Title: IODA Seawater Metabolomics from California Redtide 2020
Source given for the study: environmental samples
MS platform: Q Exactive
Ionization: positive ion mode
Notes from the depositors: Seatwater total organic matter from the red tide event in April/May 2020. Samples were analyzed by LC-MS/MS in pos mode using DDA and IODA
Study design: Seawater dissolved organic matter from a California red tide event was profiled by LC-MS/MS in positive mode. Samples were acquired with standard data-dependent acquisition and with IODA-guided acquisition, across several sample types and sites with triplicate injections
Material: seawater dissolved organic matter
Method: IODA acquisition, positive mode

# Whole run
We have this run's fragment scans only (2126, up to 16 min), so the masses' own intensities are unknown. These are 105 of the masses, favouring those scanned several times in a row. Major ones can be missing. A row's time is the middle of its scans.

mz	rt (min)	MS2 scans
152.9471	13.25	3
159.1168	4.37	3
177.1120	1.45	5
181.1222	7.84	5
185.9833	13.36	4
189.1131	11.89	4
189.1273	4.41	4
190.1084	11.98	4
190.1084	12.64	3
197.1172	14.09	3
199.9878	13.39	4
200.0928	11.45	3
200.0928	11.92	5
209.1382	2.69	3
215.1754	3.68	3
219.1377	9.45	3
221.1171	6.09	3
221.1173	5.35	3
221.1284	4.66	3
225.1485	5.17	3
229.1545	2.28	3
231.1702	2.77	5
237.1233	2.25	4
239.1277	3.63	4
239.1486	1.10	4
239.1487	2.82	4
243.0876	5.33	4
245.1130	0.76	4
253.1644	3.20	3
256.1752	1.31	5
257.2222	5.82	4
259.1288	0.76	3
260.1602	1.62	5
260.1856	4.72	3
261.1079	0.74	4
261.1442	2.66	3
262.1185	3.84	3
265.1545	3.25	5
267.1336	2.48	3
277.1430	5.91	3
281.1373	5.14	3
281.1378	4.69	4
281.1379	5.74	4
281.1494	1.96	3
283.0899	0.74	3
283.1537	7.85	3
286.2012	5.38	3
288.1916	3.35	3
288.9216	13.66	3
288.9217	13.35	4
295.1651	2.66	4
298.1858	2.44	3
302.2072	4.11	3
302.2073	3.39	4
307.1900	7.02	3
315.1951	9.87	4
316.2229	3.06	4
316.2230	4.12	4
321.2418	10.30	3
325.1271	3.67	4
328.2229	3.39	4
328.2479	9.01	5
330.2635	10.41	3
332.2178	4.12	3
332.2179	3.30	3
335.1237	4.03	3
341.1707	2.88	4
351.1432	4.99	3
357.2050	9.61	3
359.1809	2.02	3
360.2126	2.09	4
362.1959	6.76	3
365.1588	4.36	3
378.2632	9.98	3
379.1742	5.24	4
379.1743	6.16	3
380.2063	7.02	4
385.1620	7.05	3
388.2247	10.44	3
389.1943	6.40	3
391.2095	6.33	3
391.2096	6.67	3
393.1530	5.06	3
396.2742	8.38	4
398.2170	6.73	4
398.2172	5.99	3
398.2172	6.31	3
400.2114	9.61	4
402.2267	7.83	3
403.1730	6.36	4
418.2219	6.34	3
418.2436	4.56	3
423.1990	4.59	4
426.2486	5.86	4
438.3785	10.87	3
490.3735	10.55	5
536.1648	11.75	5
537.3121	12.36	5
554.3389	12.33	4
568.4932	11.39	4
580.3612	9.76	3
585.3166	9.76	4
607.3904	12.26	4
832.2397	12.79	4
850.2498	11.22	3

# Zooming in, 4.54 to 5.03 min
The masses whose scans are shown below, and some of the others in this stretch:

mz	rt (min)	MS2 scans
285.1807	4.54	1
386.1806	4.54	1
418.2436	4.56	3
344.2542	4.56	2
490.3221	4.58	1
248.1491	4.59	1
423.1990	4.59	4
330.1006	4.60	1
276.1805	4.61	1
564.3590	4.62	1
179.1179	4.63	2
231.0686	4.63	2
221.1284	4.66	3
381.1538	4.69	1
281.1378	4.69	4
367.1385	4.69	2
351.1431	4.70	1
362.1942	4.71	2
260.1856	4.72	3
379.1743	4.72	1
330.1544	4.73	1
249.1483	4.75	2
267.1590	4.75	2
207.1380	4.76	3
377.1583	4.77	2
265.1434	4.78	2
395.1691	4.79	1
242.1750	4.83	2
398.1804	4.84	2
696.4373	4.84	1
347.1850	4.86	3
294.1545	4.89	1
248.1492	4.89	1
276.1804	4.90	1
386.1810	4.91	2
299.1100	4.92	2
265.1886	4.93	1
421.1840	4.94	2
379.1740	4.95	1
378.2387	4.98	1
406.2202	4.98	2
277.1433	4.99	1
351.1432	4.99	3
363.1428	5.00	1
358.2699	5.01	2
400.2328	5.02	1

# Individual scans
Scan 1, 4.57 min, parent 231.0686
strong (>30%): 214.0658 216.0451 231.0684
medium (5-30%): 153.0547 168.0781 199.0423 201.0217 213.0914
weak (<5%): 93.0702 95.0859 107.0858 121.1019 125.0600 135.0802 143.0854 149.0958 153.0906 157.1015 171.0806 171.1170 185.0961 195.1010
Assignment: Ion C10H15O4S+, likely [M+H]+ of C10H14O4S; structure open. Class: Benzene and substituted derivatives.
Peak formulas, by exact mass:
  m/z 231.0684 precursor
  m/z 216.0451 C9H12O4S+•
  m/z 214.0658 C10H14O3S+•
  m/z 201.0217 C8H9O4S+ loss of C2H6
  m/z 199.0423 C9H11O3S+ loss of CH4O
  m/z 168.0781 C9H12O3+•
  m/z 153.0547 C8H9O3+ loss of C2H6OS
  m/z 107.0858 C8H11+
Ranked candidates for C10H14O4S [M+H]+:
  0.14 1,2,3-trimethoxy-5-methylsulfinylbenzene, COc1cc(S(C)=O)cc(OC)c1OC
  0.09 COc1cc(OC)c([S+](C)[O-])cc1OC (in silico)
  0.03 COc1cc([S+](C)[O-])c(C)c(O)c1OC (in silico)
  0.74 something else

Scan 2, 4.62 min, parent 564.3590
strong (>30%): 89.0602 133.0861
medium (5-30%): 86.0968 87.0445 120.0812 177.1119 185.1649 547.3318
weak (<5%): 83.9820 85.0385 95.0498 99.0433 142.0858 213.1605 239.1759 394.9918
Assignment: [M+NH4]+ of C24H50O13: dodecaethylene glycol, OCCOCCOCCOCCOCCOCCOCCOCCOCCOCCOCCOCCO. Class: Organooxygen compounds.
Peak formulas, by exact mass:
  m/z 547.3318 C24H51O13+ loss of NH3
  m/z 177.1119 C8H17O4+ (piece *CCOCCOCCOCCO)
  m/z 95.0498 C6H7O+
  m/z 89.0602 C4H9O2+ (piece *CCOCCO)
  m/z 87.0445 C4H7O2+
Ranked candidates for C24H50O13 [M+NH4]+:
  0.95 dodecaethylene glycol, OCCOCCOCCOCCOCCOCCOCCOCCOCCOCCOCCOCCO
  0.05 something else

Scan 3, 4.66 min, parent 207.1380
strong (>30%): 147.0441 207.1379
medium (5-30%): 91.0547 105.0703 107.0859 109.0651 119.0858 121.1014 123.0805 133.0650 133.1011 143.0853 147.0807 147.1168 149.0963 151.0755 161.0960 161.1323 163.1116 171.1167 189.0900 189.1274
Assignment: Composition C13H19O2+; not identified further.
Peak formulas, by exact mass:
  m/z 207.1379 precursor
  m/z 189.1274 C13H17O+ loss of H2O
  m/z 171.1167 C13H15+ loss of 2 H2O
  m/z 163.1116 C11H15O+ loss of C2H4O
  m/z 161.1323 C12H17+ loss of CH2O2
  m/z 161.0960 C11H13O+ loss of C2H6O
  m/z 151.0755 C9H11O2+ loss of C4H8
  m/z 149.0963 C10H13O+ loss of C3H6O
  m/z 147.1168 C11H15+ loss of C2H4O2
  m/z 147.0807 C10H11O+ loss of C3H8O
  m/z 143.0853 C11H11+
  m/z 133.0650 C9H9O+ loss of C4H10O
  m/z 119.0858 C9H11+ loss of C4H8O2
  m/z 109.0651 C7H9O+ loss of C6H10O
  m/z 107.0859 C8H11+
  m/z 105.0703 C8H9+
  m/z 91.0547 C7H7+

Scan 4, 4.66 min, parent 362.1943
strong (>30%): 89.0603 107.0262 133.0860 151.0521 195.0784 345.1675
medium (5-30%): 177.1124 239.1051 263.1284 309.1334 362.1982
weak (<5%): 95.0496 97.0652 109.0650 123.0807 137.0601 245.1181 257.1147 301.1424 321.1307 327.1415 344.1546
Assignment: [M+NH4]+ of C14H29ClO7; best candidate, uncertain: OCCOCCOCCOCCOCCOCCOCCCl. Class: Organooxygen compounds.
Peak formulas, by exact mass:
  m/z 362.1982 precursor
  m/z 345.1675 C14H30ClO7+ loss of NH3
  m/z 301.1424 C12H26ClO6+ loss of C2H7NO
  m/z 195.0784 C8H16ClO3+
  m/z 177.1124 C8H17O4+
  m/z 151.0521 C6H12ClO2+
  m/z 107.0262 C4H8ClO+
  m/z 97.0652 C6H9O+
  m/z 95.0496 C6H7O+
  m/z 89.0603 C4H9O2+
Ranked candidates for C14H29ClO7 [M+NH4]+:
  0.62 OCCOCCOCCOCCOCCOCCOCCCl
  0.38 something else

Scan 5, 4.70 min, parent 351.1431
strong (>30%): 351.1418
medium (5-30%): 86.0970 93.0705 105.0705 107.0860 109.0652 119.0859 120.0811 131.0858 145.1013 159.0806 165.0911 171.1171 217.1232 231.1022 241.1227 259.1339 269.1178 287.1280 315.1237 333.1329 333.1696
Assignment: Mass differences fit H2O to 333.1329, 2 H2O to 315.1237, CH2O2 + H2O to 287.1280. Low-mass fragments fit 171.1171 C13H15+, 120.0811 C8H10N+, 119.0859 C9H11+, 109.0652 C7H9O+, 107.0860 C8H11+, 105.0705 C8H9+, 93.0705 C7H9+, 86.0970 C5H12N+. Commonly read as 120.0811 (phenylalanine immonium), 86.0970 (leucine or isoleucine immonium), though other structures fit.

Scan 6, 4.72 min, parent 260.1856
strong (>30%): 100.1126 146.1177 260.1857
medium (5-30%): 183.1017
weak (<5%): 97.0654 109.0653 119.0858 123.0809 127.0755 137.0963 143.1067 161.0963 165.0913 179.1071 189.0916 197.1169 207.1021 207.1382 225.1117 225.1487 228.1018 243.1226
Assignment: Tentative composition C13H26NO4+. Class: Carboxylic acids and derivatives.
Peak formulas, by exact mass:
  m/z 260.1857 precursor
  m/z 183.1017 C10H15O3+
  m/z 146.1177 C7H16NO2+
  m/z 100.1126 C6H14N+

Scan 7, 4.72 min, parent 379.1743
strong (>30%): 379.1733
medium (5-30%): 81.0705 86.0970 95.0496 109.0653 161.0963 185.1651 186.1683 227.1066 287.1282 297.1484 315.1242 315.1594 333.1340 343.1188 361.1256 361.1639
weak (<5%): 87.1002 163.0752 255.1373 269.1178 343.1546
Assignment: Mass differences fit H2O to 361.1639, 2 H2O to 343.1546, C2H6O to 333.1340, CH2O2 + H2O to 315.1594. Low-mass fragments fit 109.0653 C7H9O+, 95.0496 C6H7O+, 86.0970 C5H12N+, 81.0705 C6H9+. Commonly read as 86.0970 (leucine or isoleucine immonium), though other structures fit.

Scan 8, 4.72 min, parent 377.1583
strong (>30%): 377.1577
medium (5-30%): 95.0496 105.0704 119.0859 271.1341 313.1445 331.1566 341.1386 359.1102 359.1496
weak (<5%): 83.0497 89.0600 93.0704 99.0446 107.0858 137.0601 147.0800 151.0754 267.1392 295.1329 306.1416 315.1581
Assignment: Mass differences fit H2O to 359.1496, 2 H2O to 341.1386. Low-mass fragments fit 137.0601 C8H9O2+, 119.0859 C9H11+, 107.0858 C8H11+, 105.0704 C8H9+, 99.0446 C5H7O2+, 95.0496 C6H7O+, 93.0704 C7H9+, 89.0600 C4H9O2+, 83.0497 C5H7O+. Commonly read as 89.0600 (polyethylene glycol unit), though other structures fit.

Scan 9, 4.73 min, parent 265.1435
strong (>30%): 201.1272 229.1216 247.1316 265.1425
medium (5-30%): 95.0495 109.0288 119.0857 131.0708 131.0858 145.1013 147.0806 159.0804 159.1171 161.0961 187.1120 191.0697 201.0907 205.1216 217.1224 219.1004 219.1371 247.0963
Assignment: Ion C15H21O4+, likely [M+H]+ of C15H20O4; structure open.
Peak formulas, by exact mass:
  m/z 265.1425 precursor
  m/z 217.1224 C14H17O2+ loss of CH4O2
  m/z 201.1272 C14H17O+ loss of CH2O2 + H2O
  m/z 201.0907 C13H13O2+
  m/z 191.0697 C11H11O3+ loss of C4H10O
  m/z 187.1120 C13H15O+ loss of C2H6O3
  m/z 161.0961 C11H13O+
  m/z 159.1171 C12H15+
  m/z 159.0804 C11H11O+
  m/z 147.0806 C10H11O+
  m/z 131.0708 C6H11O3+
  m/z 119.0857 C9H11+
  m/z 109.0288 C6H5O2+
  m/z 95.0495 C6H7O+

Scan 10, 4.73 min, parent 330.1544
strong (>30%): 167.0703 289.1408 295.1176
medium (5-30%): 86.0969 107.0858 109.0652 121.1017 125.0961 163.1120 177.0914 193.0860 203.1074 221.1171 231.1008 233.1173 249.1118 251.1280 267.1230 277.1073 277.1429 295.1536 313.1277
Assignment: Ion C15H24NO7+, likely [M+NH4]+ of C15H20O7; structure open.
Peak formulas, by exact mass:
  m/z 313.1277 C15H21O7+ loss of NH3
  m/z 295.1176 C15H19O6+ loss of H2O + NH3
  m/z 277.1073 C15H17O5+ loss of 2 H2O + NH3
  m/z 267.1230 C14H19O5+ loss of CH5NO2
  m/z 251.1280 C14H19O4+ loss of CH5NO3
  m/z 249.1118 C14H17O4+
  m/z 233.1173 C14H17O3+
  m/z 221.1171 C13H17O3+
  m/z 203.1074 C13H15O2+
  m/z 193.0860 C11H13O3+
  m/z 177.0914 C11H13O2+
  m/z 167.0703 C9H11O3+
  m/z 163.1120 C11H15O+
  m/z 125.0961 C8H13O+
  m/z 109.0652 C7H9O+
  m/z 107.0858 C8H11+

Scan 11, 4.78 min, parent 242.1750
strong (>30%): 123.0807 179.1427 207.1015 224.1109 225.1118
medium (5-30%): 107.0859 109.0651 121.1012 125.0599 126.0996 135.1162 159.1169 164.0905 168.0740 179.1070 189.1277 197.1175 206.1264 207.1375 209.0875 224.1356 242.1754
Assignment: Ion C13H24NO3+, likely [M+NH4]+ of C13H20O3; structure open.
Peak formulas, by exact mass:
  m/z 242.1754 precursor
  m/z 207.1375 C13H19O2+ loss of H2O + NH3
  m/z 197.1175 C11H17O3+ loss of C2H7N
  m/z 189.1277 C13H17O+ loss of 2 H2O + NH3
  m/z 179.1427 C12H19O+ loss of CH5NO2
  m/z 179.1070 C11H15O2+
  m/z 159.1169 C12H15+
  m/z 135.1162 C10H15+
  m/z 125.0599 C7H9O2+
  m/z 109.0651 C7H9O+
  m/z 107.0859 C8H11+

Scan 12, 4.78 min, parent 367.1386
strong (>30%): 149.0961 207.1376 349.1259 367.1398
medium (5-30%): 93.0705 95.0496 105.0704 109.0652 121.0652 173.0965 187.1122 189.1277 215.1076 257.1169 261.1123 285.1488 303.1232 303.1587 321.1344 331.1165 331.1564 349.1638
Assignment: Ion C18H23O8+, likely [M+H]+ of C18H22O8; structure open.
Peak formulas, by exact mass:
  m/z 367.1398 precursor
  m/z 321.1344 C17H21O6+ loss of CH2O2
  m/z 303.1232 C17H19O5+ loss of CH2O2 + H2O
  m/z 261.1123 C15H17O4+
  m/z 257.1169 C16H17O3+
  m/z 215.1076 C14H15O2+
  m/z 207.1376 C13H19O2+
  m/z 189.1277 C13H17O+
  m/z 187.1122 C13H15O+
  m/z 173.0965 C12H13O+
  m/z 149.0961 C10H13O+
  m/z 121.0652 C8H9O+
  m/z 109.0652 C7H9O+
  m/z 105.0704 C8H9+
  m/z 95.0496 C6H7O+
  m/z 93.0705 C7H9+

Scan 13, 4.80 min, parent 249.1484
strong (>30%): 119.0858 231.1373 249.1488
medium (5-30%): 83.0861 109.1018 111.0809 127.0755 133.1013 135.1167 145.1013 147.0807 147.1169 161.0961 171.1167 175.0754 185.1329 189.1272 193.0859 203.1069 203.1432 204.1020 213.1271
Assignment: Ion C15H21O3+, likely [M+H]+ of C15H20O3; structure open.
Peak formulas, by exact mass:
  m/z 249.1488 precursor
  m/z 213.1271 C15H17O+ loss of 2 H2O
  m/z 203.1432 C14H19O+ loss of CH2O2
  m/z 203.1069 C13H15O2+ loss of C2H6O
  m/z 193.0859 C11H13O3+ loss of C4H8
  m/z 189.1272 C13H17O+ loss of C2H4O2
  m/z 185.1329 C14H17+ loss of CH2O2 + H2O
  m/z 175.0754 C11H11O2+ loss of C4H10O
  m/z 171.1167 C13H15+ loss of C2H6O3
  m/z 161.0961 C11H13O+ loss of C4H8O2
  m/z 147.1169 C11H15+
  m/z 147.0807 C10H11O+
  m/z 135.1167 C10H15+
  m/z 127.0755 C7H11O2+
  m/z 119.0858 C9H11+
  m/z 111.0809 C7H11O+
  m/z 109.1018 C8H13+
  m/z 83.0861 C6H11+

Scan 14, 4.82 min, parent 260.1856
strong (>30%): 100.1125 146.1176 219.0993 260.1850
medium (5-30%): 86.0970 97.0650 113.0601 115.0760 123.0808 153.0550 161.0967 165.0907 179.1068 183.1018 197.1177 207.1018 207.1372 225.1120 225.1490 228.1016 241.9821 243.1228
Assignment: Tentative composition C13H26NO4+.
Peak formulas, by exact mass:
  m/z 260.1850 precursor
  m/z 225.1490 C13H21O3+ loss of H2O + NH3
  m/z 197.1177 C11H17O3+
  m/z 183.1018 C10H15O3+
  m/z 179.1068 C11H15O2+
  m/z 165.0907 C10H13O2+
  m/z 161.0967 C11H13O+
  m/z 146.1176 C7H16NO2+
  m/z 115.0760 C6H11O2+
  m/z 113.0601 C6H9O2+
  m/z 100.1125 C6H14N+
  m/z 97.0650 C6H9O+
  m/z 86.0970 C5H12N+

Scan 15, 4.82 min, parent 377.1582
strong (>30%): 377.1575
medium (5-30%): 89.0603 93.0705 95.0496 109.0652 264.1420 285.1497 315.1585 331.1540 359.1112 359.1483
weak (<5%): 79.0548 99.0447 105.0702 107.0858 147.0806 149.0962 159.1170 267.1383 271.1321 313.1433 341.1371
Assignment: Mass differences fit H2O to 359.1483, 2 H2O to 341.1371, CH2O2 to 331.1540, CH2O2 + H2O to 313.1433. Low-mass fragments fit 159.1170 C12H15+, 149.0962 C10H13O+, 109.0652 C7H9O+, 107.0858 C8H11+, 105.0702 C8H9+, 99.0447 C5H7O2+, 95.0496 C6H7O+, 93.0705 C7H9+, 89.0603 C4H9O2+, 79.0548 C6H7+. Commonly read as 89.0603 (polyethylene glycol unit), though other structures fit. Ranked ion formulas (unconfirmed): C19H22N4NaO3+, score 0.13.

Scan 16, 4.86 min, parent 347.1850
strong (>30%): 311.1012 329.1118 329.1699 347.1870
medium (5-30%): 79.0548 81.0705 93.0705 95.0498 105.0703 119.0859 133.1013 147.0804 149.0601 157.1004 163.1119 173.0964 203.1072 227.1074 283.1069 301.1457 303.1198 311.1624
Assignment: Composition C20H27O5+; not identified further.
Peak formulas, by exact mass:
  m/z 347.1870 precursor
  m/z 227.1074 C15H15O2+
  m/z 203.1072 C13H15O2+
  m/z 173.0964 C12H13O+
  m/z 163.1119 C11H15O+
  m/z 149.0601 C9H9O2+
  m/z 147.0804 C10H11O+
  m/z 119.0859 C9H11+
  m/z 105.0703 C8H9+
  m/z 95.0498 C6H7O+
  m/z 93.0705 C7H9+
  m/z 81.0705 C6H9+
  m/z 79.0548 C6H7+

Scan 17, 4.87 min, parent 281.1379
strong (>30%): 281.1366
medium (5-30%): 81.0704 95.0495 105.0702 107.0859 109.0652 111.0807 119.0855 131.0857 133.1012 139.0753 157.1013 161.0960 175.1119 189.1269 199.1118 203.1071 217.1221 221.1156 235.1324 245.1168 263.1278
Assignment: Mass differences fit H2O to 263.1278, 2 H2O to 245.1168, CH2O2 to 235.1324, CH2O2 + H2O to 217.1221. Low-mass fragments fit 161.0960 C11H13O+, 157.1013 C12H13+, 119.0855 C9H11+, 111.0807 C7H11O+, 109.0652 C7H9O+, 107.0859 C8H11+, 105.0702 C8H9+, 95.0495 C6H7O+, 81.0704 C6H9+.

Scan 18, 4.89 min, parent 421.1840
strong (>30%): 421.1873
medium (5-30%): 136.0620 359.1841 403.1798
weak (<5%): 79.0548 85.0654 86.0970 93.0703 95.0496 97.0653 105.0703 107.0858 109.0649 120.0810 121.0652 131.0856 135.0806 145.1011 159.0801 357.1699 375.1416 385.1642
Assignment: Mass differences fit 2 H2O to 385.1642, CH2O2 + H2O to 357.1699. Low-mass fragments fit 136.0620 C5H6N5+, 121.0652 C8H9O+, 120.0810 C8H10N+, 109.0649 C7H9O+, 107.0858 C8H11+, 105.0703 C8H9+, 97.0653 C6H9O+, 95.0496 C6H7O+, 93.0703 C7H9+, 86.0970 C5H12N+, 85.0654 C5H9O+, 79.0548 C6H7+. Commonly read as 136.0620 (protonated adenine), 120.0810 (phenylalanine immonium), 86.0970 (leucine or isoleucine immonium), though other structures fit.

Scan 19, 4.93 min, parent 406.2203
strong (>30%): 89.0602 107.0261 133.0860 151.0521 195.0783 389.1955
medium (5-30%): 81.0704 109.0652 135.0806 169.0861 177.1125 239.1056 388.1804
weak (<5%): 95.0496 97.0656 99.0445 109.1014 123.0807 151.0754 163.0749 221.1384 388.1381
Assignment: [M+NH4]+ of C16H33ClO8; best candidate, uncertain: OCCOCCOCCOCCOCCOCCOCCOCCCl. Class: Organooxygen compounds.
Peak formulas, by exact mass:
  m/z 389.1955 C16H34ClO8+ loss of NH3
  m/z 195.0783 C8H16ClO3+
  m/z 177.1125 C8H17O4+
  m/z 169.0861 C9H13O3+
  m/z 151.0754 C9H11O2+
  m/z 151.0521 C6H12ClO2+
  m/z 109.0652 C7H9O+
  m/z 107.0261 C4H8ClO+
  m/z 99.0445 C5H7O2+
  m/z 95.0496 C6H7O+
  m/z 89.0602 C4H9O2+
  m/z 81.0704 C6H9+
Ranked candidates for C16H33ClO8 [M+NH4]+:
  0.66 OCCOCCOCCOCCOCCOCCOCCOCCCl
  0.34 something else

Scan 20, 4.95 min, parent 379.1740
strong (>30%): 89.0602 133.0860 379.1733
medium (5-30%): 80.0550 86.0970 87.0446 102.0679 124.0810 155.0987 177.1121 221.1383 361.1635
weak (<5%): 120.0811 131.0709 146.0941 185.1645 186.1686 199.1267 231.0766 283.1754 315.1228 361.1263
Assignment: Ion C20H27O7+, likely [M+H]+ of C20H26O7; structure open.
Peak formulas, by exact mass:
  m/z 379.1733 precursor
  m/z 221.1383 C10H21O5+
  m/z 177.1121 C8H17O4+
  m/z 89.0602 C4H9O2+
  m/z 87.0446 C4H7O2+

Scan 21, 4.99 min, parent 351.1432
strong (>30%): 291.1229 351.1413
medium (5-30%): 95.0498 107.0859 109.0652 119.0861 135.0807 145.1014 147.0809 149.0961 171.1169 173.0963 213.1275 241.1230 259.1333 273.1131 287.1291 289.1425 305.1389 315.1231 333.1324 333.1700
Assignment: Mass differences fit 2 H2O to 315.1231, CH2O2 to 305.1389, C2H4O2 to 291.1229, CH2O2 + H2O to 287.1291. Low-mass fragments fit 171.1169 C13H15+, 149.0961 C10H13O+, 119.0861 C9H11+, 109.0652 C7H9O+, 107.0859 C8H11+, 95.0498 C6H7O+.

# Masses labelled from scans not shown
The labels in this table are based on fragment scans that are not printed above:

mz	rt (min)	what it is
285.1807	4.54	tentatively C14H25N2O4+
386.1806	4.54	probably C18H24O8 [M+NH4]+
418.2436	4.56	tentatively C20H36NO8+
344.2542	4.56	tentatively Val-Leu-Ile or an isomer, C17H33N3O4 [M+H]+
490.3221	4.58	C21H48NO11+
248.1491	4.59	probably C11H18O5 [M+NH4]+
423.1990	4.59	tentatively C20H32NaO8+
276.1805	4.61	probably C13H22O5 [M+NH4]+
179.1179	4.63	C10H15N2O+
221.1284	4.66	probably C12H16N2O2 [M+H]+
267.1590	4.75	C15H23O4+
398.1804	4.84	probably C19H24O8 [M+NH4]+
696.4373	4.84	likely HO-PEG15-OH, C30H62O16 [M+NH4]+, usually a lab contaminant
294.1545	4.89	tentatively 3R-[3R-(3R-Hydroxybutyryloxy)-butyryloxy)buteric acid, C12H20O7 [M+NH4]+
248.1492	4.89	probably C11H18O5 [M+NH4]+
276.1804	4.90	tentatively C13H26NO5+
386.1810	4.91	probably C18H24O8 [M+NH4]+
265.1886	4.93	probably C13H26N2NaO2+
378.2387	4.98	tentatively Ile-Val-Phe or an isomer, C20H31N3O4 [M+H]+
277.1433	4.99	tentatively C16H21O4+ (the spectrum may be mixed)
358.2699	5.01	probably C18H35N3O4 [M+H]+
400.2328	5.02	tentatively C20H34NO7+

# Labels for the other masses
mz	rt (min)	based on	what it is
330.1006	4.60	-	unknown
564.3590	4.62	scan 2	dodecaethylene glycol, C24H50O13 [M+NH4]+, usually a lab contaminant
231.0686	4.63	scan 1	probably C10H14O4S [M+H]+
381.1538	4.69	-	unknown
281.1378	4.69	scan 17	unknown
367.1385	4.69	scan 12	probably C18H22O8 [M+H]+
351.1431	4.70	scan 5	unknown
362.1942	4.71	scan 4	tentatively OCCOCCOCCOCCOCCOCCOCCCl, C14H29ClO7 [M+NH4]+, usually a lab contaminant
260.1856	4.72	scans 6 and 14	tentatively C13H26NO4+
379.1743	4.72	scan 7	unknown
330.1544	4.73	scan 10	probably C15H20O7 [M+NH4]+
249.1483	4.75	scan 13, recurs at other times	probably C15H20O3 [M+H]+ (perhaps background, or a peak's tail)
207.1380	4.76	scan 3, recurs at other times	C13H19O2+ (perhaps background, or a peak's tail)
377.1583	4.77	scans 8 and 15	unknown
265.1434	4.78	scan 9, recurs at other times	probably C15H20O4 [M+H]+ (perhaps background, or a peak's tail)
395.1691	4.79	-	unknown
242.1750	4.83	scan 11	probably C13H20O3 [M+NH4]+
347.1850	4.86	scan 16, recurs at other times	C20H27O5+ (perhaps background, or a peak's tail)
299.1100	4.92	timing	probably [M+Na]+ of the molecule that gives 294.1545 (C12H20O7)
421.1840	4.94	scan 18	unknown
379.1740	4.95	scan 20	probably C20H26O7 [M+H]+
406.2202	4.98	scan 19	tentatively OCCOCCOCCOCCOCCOCCOCCOCCCl, C16H33ClO8 [M+NH4]+, usually a lab contaminant
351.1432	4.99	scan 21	unknown
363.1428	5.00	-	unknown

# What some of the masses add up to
- At 4.89 min, 2 masses probably come from one molecule, tentatively 3R-[3R-(3R-Hydroxybutyryloxy)-butyryloxy)buteric acid (C12H20O7): 294.1545 [M+NH4]+ and 299.1100 [M+Na]+.